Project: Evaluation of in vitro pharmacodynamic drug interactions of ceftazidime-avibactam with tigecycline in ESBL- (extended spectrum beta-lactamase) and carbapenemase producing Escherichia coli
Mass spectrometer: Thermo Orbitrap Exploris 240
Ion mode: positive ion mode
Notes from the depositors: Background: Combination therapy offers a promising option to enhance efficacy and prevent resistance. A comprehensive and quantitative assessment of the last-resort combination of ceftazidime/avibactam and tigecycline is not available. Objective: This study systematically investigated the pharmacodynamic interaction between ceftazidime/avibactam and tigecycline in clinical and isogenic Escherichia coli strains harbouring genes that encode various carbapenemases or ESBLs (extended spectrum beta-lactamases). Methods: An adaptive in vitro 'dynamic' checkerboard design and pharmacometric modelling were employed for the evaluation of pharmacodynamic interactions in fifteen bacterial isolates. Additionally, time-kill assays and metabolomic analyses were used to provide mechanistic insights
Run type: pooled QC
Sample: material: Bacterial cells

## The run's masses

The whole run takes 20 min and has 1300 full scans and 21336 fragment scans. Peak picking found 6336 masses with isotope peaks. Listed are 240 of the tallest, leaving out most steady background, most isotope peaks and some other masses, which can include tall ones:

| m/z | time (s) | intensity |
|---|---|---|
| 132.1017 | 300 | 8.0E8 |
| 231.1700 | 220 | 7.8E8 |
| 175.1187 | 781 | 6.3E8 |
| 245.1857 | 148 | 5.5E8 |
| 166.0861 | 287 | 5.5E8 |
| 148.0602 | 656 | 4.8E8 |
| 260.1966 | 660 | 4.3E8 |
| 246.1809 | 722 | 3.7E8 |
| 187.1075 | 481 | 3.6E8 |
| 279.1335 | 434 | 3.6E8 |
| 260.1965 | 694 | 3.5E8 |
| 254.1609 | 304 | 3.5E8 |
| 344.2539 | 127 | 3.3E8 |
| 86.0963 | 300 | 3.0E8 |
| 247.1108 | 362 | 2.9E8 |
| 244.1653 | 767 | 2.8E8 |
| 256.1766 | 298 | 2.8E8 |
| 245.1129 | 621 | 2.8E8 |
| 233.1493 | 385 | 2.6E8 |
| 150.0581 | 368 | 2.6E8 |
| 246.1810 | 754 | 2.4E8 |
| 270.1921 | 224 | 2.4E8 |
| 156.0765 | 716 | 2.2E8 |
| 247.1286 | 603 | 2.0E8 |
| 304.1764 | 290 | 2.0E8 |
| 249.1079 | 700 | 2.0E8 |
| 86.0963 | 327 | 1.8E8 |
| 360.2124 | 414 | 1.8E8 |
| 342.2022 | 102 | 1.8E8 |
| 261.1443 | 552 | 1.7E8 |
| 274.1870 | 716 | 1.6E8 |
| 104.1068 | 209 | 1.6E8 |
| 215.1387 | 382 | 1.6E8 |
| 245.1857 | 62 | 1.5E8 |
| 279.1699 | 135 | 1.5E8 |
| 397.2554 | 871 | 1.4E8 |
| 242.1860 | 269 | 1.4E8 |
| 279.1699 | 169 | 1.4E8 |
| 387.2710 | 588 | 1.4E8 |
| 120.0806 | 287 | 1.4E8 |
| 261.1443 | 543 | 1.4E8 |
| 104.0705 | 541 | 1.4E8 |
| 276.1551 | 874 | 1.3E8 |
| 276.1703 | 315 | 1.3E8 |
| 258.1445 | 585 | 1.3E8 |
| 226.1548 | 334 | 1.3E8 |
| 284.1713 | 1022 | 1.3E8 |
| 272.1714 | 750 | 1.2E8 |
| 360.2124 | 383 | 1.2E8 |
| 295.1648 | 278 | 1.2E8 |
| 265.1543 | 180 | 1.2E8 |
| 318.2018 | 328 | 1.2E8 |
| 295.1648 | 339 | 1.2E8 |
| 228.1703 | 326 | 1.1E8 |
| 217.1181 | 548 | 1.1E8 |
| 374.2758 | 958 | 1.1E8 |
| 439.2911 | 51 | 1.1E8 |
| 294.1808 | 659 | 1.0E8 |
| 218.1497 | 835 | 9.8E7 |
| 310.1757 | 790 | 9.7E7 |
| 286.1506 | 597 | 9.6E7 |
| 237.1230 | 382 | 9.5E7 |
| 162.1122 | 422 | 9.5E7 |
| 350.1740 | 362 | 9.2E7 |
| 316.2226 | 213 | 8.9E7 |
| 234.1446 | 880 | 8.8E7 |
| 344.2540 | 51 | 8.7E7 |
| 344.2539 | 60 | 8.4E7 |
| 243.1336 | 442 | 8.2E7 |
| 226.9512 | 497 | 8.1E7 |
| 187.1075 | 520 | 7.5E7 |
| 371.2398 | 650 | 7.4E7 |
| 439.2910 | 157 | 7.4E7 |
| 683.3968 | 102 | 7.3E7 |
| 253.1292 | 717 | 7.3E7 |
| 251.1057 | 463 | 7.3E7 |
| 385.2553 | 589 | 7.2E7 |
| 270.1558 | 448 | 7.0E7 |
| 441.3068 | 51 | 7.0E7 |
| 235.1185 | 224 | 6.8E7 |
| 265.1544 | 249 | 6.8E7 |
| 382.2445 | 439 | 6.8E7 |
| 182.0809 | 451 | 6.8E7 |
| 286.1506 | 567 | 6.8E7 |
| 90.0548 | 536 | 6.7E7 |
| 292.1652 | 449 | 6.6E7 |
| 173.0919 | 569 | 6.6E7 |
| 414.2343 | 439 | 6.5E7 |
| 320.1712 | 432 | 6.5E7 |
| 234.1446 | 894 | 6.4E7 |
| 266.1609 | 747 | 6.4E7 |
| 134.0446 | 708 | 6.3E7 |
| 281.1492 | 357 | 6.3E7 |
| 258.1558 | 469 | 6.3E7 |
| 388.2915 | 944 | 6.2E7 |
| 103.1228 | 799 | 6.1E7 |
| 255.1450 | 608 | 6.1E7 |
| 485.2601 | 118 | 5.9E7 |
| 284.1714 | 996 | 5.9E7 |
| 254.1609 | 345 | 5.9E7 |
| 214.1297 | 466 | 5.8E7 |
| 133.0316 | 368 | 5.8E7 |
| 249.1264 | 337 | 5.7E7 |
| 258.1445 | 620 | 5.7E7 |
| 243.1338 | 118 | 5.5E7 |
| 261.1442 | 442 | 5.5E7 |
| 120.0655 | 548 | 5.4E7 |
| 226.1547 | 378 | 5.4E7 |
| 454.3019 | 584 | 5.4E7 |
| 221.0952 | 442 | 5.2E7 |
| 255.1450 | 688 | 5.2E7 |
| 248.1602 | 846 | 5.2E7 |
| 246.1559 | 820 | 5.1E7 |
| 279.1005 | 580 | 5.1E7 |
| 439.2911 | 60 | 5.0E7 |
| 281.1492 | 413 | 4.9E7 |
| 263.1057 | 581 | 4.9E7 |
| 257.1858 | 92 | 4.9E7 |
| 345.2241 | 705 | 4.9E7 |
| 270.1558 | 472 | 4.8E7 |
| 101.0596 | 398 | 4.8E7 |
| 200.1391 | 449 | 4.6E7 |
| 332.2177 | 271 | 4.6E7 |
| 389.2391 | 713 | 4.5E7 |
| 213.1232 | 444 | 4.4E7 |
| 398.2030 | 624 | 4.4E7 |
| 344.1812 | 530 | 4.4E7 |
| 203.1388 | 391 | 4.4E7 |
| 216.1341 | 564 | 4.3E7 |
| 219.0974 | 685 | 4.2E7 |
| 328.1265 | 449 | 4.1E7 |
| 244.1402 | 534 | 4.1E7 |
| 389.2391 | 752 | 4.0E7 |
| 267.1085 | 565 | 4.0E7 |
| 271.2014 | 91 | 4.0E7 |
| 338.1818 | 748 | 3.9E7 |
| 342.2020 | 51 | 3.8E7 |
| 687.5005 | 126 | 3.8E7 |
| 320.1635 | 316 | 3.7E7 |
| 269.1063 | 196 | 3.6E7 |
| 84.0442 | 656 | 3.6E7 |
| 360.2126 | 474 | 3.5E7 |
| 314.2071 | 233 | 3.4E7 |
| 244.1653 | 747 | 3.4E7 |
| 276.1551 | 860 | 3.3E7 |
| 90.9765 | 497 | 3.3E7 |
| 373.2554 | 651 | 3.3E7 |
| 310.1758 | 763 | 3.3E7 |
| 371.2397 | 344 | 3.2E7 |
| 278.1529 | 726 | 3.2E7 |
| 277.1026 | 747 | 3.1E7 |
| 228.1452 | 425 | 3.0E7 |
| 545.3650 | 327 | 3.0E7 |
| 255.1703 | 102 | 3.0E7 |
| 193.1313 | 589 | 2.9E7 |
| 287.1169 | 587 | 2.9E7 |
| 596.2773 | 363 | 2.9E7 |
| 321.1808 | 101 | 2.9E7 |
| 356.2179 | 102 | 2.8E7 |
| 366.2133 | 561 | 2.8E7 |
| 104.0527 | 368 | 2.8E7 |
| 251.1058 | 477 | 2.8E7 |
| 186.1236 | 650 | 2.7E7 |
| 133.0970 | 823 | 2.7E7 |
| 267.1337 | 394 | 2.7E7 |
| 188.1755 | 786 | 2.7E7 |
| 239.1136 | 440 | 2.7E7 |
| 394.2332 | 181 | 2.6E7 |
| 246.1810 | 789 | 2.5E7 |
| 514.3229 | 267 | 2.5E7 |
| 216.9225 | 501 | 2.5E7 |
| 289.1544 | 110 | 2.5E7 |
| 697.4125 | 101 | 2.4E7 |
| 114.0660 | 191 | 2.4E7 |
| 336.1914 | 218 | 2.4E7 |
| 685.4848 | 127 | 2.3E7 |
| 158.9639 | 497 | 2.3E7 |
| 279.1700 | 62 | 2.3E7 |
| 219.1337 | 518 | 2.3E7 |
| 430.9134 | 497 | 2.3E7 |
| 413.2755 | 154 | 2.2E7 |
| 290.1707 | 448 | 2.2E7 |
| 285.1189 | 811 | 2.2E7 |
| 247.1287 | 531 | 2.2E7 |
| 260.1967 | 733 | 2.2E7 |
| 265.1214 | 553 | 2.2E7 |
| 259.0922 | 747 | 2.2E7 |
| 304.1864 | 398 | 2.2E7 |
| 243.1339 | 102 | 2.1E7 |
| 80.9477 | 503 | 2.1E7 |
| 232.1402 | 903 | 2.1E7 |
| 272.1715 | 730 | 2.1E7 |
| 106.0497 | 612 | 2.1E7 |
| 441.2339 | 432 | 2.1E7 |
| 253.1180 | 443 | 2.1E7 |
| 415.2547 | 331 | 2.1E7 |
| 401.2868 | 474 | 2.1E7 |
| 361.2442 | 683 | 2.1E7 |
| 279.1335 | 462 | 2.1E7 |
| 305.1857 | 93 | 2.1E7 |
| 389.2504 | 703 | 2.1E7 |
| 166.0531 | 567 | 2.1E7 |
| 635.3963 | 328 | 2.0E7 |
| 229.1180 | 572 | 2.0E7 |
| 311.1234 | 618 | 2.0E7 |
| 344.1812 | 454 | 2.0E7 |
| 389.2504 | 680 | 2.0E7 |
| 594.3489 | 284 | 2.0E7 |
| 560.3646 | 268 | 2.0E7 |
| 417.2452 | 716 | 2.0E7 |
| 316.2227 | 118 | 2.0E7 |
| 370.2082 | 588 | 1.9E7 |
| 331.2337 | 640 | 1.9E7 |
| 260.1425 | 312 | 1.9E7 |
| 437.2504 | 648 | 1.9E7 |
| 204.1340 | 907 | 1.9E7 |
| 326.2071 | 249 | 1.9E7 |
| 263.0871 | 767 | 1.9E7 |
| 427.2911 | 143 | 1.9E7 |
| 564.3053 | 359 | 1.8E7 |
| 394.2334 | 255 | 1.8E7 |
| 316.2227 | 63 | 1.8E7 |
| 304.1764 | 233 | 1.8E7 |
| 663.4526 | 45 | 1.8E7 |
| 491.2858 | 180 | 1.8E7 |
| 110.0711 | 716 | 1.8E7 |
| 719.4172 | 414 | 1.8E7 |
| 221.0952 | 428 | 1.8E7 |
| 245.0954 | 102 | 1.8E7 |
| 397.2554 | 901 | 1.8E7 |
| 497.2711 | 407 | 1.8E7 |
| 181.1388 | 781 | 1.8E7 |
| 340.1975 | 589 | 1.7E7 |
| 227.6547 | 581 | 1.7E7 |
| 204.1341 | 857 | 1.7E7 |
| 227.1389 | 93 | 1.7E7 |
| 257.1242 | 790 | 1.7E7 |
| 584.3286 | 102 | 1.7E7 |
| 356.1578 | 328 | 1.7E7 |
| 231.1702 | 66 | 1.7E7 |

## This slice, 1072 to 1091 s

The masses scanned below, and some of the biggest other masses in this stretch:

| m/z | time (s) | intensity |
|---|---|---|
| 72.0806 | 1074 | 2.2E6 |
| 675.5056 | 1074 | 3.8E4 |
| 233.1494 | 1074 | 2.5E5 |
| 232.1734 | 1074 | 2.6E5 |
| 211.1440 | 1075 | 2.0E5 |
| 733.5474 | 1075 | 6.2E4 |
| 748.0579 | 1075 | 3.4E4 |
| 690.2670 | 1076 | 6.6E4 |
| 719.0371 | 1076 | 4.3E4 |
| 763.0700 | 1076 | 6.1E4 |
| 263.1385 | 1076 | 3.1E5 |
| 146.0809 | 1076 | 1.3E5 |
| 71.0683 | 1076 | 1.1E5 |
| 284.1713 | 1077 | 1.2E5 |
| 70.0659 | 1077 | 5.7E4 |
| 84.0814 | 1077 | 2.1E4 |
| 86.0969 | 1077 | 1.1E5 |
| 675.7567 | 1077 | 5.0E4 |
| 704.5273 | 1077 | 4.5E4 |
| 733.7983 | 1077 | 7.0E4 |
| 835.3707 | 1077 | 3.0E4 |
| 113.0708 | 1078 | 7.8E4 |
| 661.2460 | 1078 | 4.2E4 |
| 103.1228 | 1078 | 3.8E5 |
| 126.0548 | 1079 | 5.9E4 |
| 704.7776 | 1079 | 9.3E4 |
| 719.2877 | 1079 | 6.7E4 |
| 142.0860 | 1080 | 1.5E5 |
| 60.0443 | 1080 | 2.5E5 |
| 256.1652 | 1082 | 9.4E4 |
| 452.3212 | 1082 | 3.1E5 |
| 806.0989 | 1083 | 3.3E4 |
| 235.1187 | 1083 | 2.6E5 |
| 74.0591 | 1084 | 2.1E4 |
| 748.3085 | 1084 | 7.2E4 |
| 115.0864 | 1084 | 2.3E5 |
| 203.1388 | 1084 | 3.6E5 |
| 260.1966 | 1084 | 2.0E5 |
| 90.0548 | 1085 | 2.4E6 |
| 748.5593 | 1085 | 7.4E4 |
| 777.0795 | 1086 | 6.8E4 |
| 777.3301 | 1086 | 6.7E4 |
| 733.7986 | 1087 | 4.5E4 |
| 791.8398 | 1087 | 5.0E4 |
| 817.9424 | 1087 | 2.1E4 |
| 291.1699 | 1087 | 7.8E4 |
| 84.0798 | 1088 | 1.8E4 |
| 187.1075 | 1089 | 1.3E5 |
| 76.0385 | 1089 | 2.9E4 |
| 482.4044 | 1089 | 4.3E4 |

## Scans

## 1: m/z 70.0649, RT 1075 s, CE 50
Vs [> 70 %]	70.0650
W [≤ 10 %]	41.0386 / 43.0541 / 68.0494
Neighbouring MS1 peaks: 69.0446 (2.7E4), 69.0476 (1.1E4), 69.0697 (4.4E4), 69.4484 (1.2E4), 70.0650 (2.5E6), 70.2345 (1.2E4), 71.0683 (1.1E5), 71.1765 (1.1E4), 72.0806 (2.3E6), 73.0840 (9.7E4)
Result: The ion is C4H8N+.
Peaks:
  41.0386 C3H5+ (loss of CH3N)
  43.0541 C3H7+ (loss of HCN)
  70.0650 C4H8N+ precursor

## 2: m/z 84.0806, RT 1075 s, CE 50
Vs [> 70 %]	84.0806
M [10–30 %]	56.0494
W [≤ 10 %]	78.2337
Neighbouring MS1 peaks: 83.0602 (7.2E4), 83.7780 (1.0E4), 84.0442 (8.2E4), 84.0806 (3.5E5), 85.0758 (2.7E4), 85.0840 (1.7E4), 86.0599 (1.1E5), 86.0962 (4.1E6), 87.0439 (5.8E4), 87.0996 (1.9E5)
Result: The ion is C5H10N+. A better scan would help confirm this.
Chance of each structure for C5H9N [M+H]+:
  Pentanenitrile, CCCCC#N, p=11%
  2-Methylbutyronitrile, CCC(C)C#N, p=4%
  none of these, p=85%
Peaks:
  56.0494 C3H6N+ (loss of C2H4)
  84.0806 C5H10N+ precursor

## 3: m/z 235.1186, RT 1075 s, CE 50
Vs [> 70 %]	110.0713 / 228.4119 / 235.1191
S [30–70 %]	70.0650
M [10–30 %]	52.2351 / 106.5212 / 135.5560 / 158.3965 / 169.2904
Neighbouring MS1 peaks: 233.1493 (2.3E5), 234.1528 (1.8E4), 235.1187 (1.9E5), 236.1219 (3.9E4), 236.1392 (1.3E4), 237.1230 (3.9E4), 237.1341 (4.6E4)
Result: [M+H]+ of C11H14N4O2, probably Cyclo(his-pro), O=C1C(Cc2cnc[nH]2)N=C(O)C2CCCN12.

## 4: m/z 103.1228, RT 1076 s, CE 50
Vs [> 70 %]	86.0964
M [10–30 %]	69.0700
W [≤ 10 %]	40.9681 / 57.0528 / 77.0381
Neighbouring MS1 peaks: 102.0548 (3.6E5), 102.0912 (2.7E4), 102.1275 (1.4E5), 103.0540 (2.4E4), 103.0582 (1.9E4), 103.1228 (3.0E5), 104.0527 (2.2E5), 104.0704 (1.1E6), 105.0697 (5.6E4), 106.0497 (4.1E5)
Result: [M+H]+ of C5H14N2, probably Cadaverine, NCCCCCN.
Chance of each structure for C5H14N2 [M+H]+:
  Cadaverine, NCCCCCN, p=85%
  none of these, p=15%
Peaks:
  86.0964 C5H12N+ (loss of NH3)

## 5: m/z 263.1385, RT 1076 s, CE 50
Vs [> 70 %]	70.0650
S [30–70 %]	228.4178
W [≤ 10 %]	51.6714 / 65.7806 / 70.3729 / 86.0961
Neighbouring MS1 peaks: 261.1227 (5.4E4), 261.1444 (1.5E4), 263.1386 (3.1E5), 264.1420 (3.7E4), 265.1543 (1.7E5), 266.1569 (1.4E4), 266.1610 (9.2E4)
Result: C14H19N2O3+; most likely C14H18N2O3 as [M+H]+. No structure assigned.
Peaks:
  70.0650 C4H8N+
  86.0961 C5H12N+

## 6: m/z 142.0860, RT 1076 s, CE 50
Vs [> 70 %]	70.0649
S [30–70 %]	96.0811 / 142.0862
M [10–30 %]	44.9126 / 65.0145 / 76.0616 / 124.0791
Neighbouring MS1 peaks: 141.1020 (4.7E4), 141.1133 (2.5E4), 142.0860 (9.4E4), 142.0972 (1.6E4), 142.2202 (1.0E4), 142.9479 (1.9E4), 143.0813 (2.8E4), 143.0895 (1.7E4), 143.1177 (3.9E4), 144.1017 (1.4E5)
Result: C7H12NO2+; most likely C7H11NO2 as [M+H]+. No structure assigned.
Peaks:
  70.0649 C4H8N+ (loss of C3H4O2)
  96.0811 C6H10N+ (loss of CH2O2)
  142.0862 C7H12NO2+ precursor

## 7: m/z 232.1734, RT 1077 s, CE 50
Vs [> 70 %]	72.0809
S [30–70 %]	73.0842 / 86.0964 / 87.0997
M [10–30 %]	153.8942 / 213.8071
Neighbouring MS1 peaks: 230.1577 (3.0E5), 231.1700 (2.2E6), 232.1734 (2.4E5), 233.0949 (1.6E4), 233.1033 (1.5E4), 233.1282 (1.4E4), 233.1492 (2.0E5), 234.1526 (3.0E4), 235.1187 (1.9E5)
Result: [M+H]+ of C11H22N2O3; a weak lead is ValylIsoleucine, CCC(C)C(NC(=O)C(N)C(C)C)C(=O)O or something close to it. What was isolated is the M+1 isotope of that ion.

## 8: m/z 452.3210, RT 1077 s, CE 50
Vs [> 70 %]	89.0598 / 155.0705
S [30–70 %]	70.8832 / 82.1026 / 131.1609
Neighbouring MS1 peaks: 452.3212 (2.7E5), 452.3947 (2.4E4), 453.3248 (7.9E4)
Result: [M+NH4]+ of C22H42O8; best candidate, uncertain: Bis[2-(2-butoxyethoxy)ethyl] hexandioate, CCCCOCCOCCOC(=O)CCCCC(=O)OCCOCCOCCCC. A better scan would help confirm this.
Chance of each structure for C22H42O8 [M+NH4]+:
  Bis[2-(2-butoxyethoxy)ethyl] hexandioate, CCCCOCCOCCOC(=O)CCCCC(=O)OCCOCCOCCCC, p=68%
  bis[2-[2-(2-methylpropoxy)ethoxy]ethyl] hexanedioate, CC(C)COCCOCCOC(=O)CCCCC(=O)OCCOCCOCC(C)C, p=4%
  none of these, p=28%
Peaks:
  89.0598 C4H9O2+
  155.0705 C8H11O3+

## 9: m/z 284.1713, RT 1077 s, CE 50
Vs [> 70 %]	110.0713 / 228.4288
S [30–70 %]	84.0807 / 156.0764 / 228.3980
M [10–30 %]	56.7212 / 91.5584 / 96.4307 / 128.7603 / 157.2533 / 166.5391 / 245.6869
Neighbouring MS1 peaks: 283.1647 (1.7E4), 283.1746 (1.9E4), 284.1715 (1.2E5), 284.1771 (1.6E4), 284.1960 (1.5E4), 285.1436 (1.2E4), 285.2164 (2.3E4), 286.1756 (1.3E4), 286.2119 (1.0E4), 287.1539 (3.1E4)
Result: The ion is C12H22N5O3+. Some main peaks are unassigned, so the spectrum may be mixed.

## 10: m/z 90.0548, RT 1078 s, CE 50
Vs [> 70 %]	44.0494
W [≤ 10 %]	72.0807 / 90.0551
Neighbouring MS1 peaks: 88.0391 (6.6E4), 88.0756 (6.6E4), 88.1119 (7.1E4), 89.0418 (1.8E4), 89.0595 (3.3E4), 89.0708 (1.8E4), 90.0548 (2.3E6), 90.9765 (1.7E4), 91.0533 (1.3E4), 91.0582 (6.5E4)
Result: [M+H]+ of C3H7NO2; best candidate, uncertain: Alanine, CC(N)C(=O)O.
Chance of each structure for C3H7NO2 [M+H]+:
  Alanine, CC(N)C(=O)O, p=51%
  Sarcosine, CNCC(=O)O, p=13%
  none of these, p=36%
Peaks:
  44.0494 C2H6N+ (loss of CH2O2)
  90.0551 C3H8NO2+ precursor

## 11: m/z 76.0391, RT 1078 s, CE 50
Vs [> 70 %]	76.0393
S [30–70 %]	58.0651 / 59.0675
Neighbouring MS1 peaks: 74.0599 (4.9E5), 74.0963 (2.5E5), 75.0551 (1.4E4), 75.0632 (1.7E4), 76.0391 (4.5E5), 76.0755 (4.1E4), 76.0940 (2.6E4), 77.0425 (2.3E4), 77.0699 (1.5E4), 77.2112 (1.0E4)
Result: Ion formula probably C2H6NO2+. Some main peaks are unassigned, so the spectrum may be mixed.

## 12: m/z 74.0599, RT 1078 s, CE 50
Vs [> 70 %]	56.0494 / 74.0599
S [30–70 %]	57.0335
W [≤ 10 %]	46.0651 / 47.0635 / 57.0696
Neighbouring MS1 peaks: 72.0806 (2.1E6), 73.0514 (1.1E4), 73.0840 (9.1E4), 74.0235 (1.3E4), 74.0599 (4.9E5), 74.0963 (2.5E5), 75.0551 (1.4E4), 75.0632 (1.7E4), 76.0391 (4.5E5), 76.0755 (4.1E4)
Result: C3H8NO+; most likely C3H7NO as [M+H]+. No structure assigned.
Chance of each structure for C3H7NO [M+H]+:
  Aminoacetone, CC(=O)CN, p=39%
  Propanamide, CCC(N)=O, p=9%
  2-aminoprop-2-en-1-ol, C=C(N)CO, p=3%
  none of these, p=49%
Peaks:
  46.0651 C2H8N+ (loss of CO)
  56.0494 C3H6N+ (loss of H2O)
  57.0335 C3H5O+ (loss of NH3)
  74.0599 C3H8NO+ precursor

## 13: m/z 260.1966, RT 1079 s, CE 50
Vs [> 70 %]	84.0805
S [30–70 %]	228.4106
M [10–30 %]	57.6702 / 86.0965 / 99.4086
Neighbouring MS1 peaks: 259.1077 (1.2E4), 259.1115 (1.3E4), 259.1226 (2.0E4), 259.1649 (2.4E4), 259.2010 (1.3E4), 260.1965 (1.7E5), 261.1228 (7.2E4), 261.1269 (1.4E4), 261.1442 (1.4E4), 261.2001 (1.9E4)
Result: C12H26N3O3+; most likely C12H25N3O3 as [M+H]+. No structure assigned.
Peaks:
  84.0805 C5H10N+
  86.0965 C5H12N+

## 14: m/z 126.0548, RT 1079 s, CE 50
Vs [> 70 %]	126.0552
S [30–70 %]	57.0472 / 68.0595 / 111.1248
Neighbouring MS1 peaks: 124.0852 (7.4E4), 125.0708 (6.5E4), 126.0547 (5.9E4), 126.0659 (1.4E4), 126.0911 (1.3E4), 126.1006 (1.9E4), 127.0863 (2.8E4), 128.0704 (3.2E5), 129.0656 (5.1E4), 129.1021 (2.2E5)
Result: Ion formula probably C6H8NO2+.

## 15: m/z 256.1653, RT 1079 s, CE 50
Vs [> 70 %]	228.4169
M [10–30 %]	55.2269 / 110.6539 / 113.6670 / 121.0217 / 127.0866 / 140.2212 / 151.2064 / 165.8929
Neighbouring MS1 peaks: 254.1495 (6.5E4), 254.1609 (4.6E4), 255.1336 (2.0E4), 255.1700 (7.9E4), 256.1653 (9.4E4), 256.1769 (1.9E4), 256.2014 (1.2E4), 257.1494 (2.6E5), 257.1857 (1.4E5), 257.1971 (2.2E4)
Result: Ion formula probably C12H22N3O3+. Some main peaks are unassigned, so the spectrum may be mixed.

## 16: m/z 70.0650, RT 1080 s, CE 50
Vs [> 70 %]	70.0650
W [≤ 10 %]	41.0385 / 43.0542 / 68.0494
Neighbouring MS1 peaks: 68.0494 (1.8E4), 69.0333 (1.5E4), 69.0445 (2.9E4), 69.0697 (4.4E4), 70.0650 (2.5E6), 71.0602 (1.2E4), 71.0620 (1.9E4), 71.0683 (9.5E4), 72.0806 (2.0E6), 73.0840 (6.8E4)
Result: The ion is C4H8N+.
Peaks:
  41.0385 C3H5+ (loss of CH3N)
  43.0542 C3H7+ (loss of HCN)
  70.0650 C4H8N+ precursor

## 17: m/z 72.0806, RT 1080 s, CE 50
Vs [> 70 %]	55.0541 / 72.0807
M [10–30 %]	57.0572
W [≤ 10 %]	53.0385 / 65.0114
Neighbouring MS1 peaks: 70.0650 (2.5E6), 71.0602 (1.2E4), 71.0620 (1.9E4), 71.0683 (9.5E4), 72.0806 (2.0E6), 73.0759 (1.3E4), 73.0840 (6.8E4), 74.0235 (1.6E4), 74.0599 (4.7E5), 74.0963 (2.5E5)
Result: The ion is C4H10N+. May be an in-source fragment.
Peaks:
  55.0541 C4H7+ (loss of NH3)
  72.0807 C4H10N+ precursor

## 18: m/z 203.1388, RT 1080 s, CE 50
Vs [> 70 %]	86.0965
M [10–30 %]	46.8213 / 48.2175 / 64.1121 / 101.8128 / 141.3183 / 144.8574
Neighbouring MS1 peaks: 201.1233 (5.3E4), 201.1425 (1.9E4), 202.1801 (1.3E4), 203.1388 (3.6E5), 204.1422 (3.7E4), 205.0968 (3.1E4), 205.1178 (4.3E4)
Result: The ion is C9H19N2O3+. A better scan would help confirm this. Some main peaks are unassigned, so the spectrum may be mixed.

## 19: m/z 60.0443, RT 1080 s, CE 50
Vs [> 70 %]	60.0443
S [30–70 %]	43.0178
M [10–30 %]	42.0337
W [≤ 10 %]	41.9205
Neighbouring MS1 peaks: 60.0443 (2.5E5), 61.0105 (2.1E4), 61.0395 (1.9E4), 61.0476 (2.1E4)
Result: The ion is C2H6NO+. May be an in-source fragment.
Peaks:
  42.0337 C2H4N+ (loss of H2O)
  43.0178 C2H3O+ (loss of NH3)
  60.0443 C2H6NO+ precursor

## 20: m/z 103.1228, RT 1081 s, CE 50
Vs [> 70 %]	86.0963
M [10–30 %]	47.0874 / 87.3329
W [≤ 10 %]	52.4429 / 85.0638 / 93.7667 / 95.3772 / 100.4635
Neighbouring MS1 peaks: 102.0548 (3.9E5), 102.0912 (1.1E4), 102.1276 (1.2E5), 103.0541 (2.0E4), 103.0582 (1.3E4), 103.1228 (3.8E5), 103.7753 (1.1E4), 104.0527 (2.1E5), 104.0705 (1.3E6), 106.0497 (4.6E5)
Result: C5H15N2+; most likely C5H14N2 as [M+H]+. No structure assigned. Likely class: Organonitrogen compounds. A better scan would help confirm this.
Chance of each structure for C5H14N2 [M+H]+:
  Cadaverine, NCCCCCN, p=33%
  Dimethylaminopropylamine, CN(C)CCCN, p=6%
  N'-methyl-N'-propan-2-ylmethanediamine, CC(C)N(C)CN, p=4%
  none of these, p=57%
Peaks:
  86.0963 C5H12N+ (loss of NH3)

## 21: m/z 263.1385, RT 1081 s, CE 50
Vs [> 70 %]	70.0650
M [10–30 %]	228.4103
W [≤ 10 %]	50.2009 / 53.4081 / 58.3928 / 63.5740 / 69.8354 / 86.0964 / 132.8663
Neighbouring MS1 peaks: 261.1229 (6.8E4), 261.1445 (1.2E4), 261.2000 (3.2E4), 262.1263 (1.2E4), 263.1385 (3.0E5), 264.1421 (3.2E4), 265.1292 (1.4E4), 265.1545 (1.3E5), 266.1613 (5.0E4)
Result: C14H19N2O3+; most likely C14H18N2O3 as [M+H]+. No structure assigned. A better scan would help confirm this.
Chance of each structure for C14H18N2O3 [M+H]+:
  Prolylyphenylalanine, O=C(O)C(Cc1ccccc1)NC(=O)C1CCCN1, p=10%
  none of these, p=90%
Peaks:
  70.0650 C4H8N+
  86.0964 C5H12N+

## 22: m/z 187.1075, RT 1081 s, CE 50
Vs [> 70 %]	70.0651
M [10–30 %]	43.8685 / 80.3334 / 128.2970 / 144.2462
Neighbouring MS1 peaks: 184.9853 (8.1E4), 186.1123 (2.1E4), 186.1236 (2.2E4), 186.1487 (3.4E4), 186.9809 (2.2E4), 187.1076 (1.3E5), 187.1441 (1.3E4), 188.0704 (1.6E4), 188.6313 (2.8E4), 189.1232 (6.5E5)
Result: C8H15N2O3+; most likely C8H14N2O3 as [M+H]+. No structure assigned. A better scan would help confirm this.
Chance of each structure for C8H14N2O3 [M+H]+:
  Alanyl-proline, CC(N)C(=O)N1CCCC1C(=O)O, p=29%
  none of these, p=71%
Peaks:
  70.0651 C4H8N+

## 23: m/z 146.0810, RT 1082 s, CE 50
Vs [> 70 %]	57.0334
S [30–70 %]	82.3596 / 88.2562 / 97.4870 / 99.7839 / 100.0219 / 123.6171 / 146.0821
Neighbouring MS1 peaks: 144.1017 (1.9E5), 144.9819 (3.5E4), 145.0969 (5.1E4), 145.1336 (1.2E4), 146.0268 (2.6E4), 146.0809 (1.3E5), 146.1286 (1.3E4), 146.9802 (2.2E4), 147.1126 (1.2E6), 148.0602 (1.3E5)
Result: Ion formula probably C6H12NO3+. Some main peaks are unassigned, so the spectrum may be mixed.

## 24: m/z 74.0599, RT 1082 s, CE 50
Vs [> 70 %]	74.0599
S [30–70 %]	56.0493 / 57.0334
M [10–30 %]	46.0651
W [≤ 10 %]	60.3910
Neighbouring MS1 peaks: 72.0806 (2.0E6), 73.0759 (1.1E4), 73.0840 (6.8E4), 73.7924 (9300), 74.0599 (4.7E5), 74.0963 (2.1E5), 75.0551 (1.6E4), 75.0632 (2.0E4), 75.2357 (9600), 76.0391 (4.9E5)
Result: C3H8NO+; most likely C3H7NO as [M+H]+. No structure assigned.
Chance of each structure for C3H7NO [M+H]+:
  Aminoacetone, CC(=O)CN, p=39%
  Propanamide, CCC(N)=O, p=9%
  2-aminoprop-2-en-1-ol, C=C(N)CO, p=3%
  none of these, p=49%
Peaks:
  46.0651 C2H8N+ (loss of CO)
  56.0493 C3H6N+ (loss of H2O)
  57.0334 C3H5O+ (loss of NH3)
  74.0599 C3H8NO+ precursor

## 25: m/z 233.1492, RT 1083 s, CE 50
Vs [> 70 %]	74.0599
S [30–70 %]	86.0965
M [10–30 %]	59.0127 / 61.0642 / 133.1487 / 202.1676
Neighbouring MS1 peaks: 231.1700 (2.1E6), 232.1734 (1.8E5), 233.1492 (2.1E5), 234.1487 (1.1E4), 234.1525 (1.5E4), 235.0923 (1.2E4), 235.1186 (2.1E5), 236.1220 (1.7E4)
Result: Ion formula probably C10H21N2O4+.
Peaks:
  59.0127 C2H3O2+
  61.0642 C3H9O+
  74.0599 C3H8NO+
  86.0965 C5H12N+

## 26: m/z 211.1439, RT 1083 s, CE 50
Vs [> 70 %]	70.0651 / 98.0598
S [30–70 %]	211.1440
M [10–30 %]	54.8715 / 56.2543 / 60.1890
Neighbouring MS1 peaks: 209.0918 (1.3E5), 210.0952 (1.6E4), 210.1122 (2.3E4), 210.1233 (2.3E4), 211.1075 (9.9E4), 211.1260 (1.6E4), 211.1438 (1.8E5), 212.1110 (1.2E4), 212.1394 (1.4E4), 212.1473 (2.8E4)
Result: Likely Cyclo(proline-leucine), CC(C)CC1NC(=O)C2CCCN2C1=O or a close isomer (C11H18N2O2, [M+H]+). A better scan would help confirm this.
Chance of each structure for C11H18N2O2 [M+H]+:
  Cyclo(proline-leucine), CC(C)CC1NC(=O)C2CCCN2C1=O, p=45%
  none of these, p=55%
Peaks:
  70.0651 C4H8N+
  98.0598 C5H8NO+
  211.1440 C11H19N2O2+ precursor

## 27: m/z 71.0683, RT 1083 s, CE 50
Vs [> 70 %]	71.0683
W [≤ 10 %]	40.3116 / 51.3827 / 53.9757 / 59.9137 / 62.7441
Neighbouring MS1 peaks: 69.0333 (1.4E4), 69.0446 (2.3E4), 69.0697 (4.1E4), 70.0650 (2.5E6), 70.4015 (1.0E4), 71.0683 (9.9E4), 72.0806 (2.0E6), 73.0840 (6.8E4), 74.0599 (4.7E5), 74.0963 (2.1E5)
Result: The ion is C4H8N+. What was isolated is the M+1 isotope of that ion.

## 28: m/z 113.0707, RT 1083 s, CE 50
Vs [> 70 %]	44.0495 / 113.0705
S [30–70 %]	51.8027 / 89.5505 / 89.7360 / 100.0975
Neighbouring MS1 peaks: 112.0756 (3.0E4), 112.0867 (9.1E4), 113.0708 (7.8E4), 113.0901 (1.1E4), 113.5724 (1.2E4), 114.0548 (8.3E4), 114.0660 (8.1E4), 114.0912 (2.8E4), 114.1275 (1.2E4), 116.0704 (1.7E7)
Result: The ion is C5H9N2O+. A better scan would help confirm this. Some main peaks are unassigned, so the spectrum may be mixed.

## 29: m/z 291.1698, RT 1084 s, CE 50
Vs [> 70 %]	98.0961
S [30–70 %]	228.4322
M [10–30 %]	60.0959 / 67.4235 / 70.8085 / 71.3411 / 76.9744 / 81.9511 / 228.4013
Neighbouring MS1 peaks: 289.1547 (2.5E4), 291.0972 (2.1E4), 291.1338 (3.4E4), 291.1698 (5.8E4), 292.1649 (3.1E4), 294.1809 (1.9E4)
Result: C16H23N2O3+; most likely C16H22N2O3 as [M+H]+. No structure assigned. Some main peaks are unassigned, so the spectrum may be mixed.

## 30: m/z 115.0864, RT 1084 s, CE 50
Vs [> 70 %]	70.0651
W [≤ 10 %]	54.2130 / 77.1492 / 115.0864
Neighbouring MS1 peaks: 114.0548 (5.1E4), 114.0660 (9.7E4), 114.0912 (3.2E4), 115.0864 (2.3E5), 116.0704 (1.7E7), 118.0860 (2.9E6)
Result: The ion is C5H11N2O+. A better scan would help confirm this.
Chance of each structure:
  3-aminopiperidin-2-one, NC1CCCNC1=O as [M+H]+, p=31%
  Ornithine, NCCCC(N)C(=O)O as [M+H-H2O]+, p=25%
  prolinamide, NC(=O)C1CCCN1 as [M+H]+, p=6%
  none of these, p=38%
Peaks:
  70.0651 C4H8N+ (loss of CH3NO)
  115.0864 C5H11N2O+ precursor

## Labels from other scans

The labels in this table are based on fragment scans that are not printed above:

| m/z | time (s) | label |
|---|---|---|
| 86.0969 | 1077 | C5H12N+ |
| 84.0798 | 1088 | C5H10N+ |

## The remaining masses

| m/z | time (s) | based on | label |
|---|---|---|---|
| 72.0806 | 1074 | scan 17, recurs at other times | C4H10N+ (perhaps background, or a peak's tail) |
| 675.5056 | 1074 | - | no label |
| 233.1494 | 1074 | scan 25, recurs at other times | tentatively C10H21N2O4+ (perhaps background, or a peak's tail) |
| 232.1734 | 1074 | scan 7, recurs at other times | perhaps an isotope peak of C11H23N2O3+ (perhaps background, or a peak's tail) |
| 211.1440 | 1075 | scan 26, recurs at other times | likely Cyclo(proline-leucine) or an isomer, C11H18N2O2 [M+H]+ (perhaps background, or a peak's tail) |
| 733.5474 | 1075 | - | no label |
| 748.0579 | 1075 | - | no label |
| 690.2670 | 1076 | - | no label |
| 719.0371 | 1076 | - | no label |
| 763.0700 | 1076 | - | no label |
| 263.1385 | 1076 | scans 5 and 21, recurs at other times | probably C14H18N2O3 [M+H]+ (perhaps background, or a peak's tail) |
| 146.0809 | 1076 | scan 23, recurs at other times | tentatively C6H12NO3+ (the spectrum may be mixed) (perhaps background, or a peak's tail) |
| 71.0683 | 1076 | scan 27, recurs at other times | perhaps an isotope peak of C4H8N+ (perhaps background, or a peak's tail) |
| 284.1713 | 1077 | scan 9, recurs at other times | probably C12H22N5O3+ (the spectrum may be mixed) (perhaps background, or a peak's tail) |
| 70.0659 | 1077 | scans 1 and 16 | C4H8N+ |
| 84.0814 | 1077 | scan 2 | probably C5H10N+ |
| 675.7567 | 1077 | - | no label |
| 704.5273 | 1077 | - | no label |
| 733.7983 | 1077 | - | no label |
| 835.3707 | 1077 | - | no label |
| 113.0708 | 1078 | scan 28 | probably C5H9N2O+ (the spectrum may be mixed) |
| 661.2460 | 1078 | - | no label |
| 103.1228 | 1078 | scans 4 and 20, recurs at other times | likely Cadaverine, C5H14N2 [M+H]+ (perhaps background, or a peak's tail) |
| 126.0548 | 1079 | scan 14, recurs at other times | tentatively C6H8NO2+ (perhaps background, or a peak's tail) |
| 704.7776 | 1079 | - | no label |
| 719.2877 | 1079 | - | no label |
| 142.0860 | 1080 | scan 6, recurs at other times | probably C7H11NO2 [M+H]+ (perhaps background, or a peak's tail) |
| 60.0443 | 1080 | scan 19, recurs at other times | C2H6NO+ (perhaps background, or a peak's tail) |
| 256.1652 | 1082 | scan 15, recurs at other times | tentatively C12H22N3O3+ (the spectrum may be mixed) (perhaps background, or a peak's tail) |
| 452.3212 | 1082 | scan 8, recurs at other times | tentatively Bis[2-(2-butoxyethoxy)ethyl] hexandioate, C22H42O8 [M+NH4]+, usually a lab contaminant (perhaps background, or a peak's tail) |
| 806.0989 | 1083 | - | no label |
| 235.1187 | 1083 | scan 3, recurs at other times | likely Cyclo(his-pro), C11H14N4O2 [M+H]+ (perhaps background, or a peak's tail) |
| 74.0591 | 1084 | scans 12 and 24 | probably C3H7NO [M+H]+ |
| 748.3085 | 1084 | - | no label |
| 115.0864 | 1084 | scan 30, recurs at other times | probably C5H11N2O+ (perhaps background, or a peak's tail) |
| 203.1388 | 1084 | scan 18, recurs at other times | probably C9H19N2O3+ (the spectrum may be mixed) (perhaps background, or a peak's tail) |
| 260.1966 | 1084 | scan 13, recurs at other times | probably C12H25N3O3 [M+H]+ (perhaps background, or a peak's tail) |
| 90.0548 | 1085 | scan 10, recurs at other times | tentatively Alanine, C3H7NO2 [M+H]+ (perhaps background, or a peak's tail) |
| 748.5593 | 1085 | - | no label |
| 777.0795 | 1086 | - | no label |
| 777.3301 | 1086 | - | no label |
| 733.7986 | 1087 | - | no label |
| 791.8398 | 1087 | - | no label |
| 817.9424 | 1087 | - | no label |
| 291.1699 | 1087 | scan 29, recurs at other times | probably C16H22N2O3 [M+H]+ (the spectrum may be mixed) (perhaps background, or a peak's tail) |
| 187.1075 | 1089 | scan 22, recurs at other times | probably C8H14N2O3 [M+H]+ (perhaps background, or a peak's tail) |
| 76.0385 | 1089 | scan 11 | tentatively C2H6NO2+ (the spectrum may be mixed) |
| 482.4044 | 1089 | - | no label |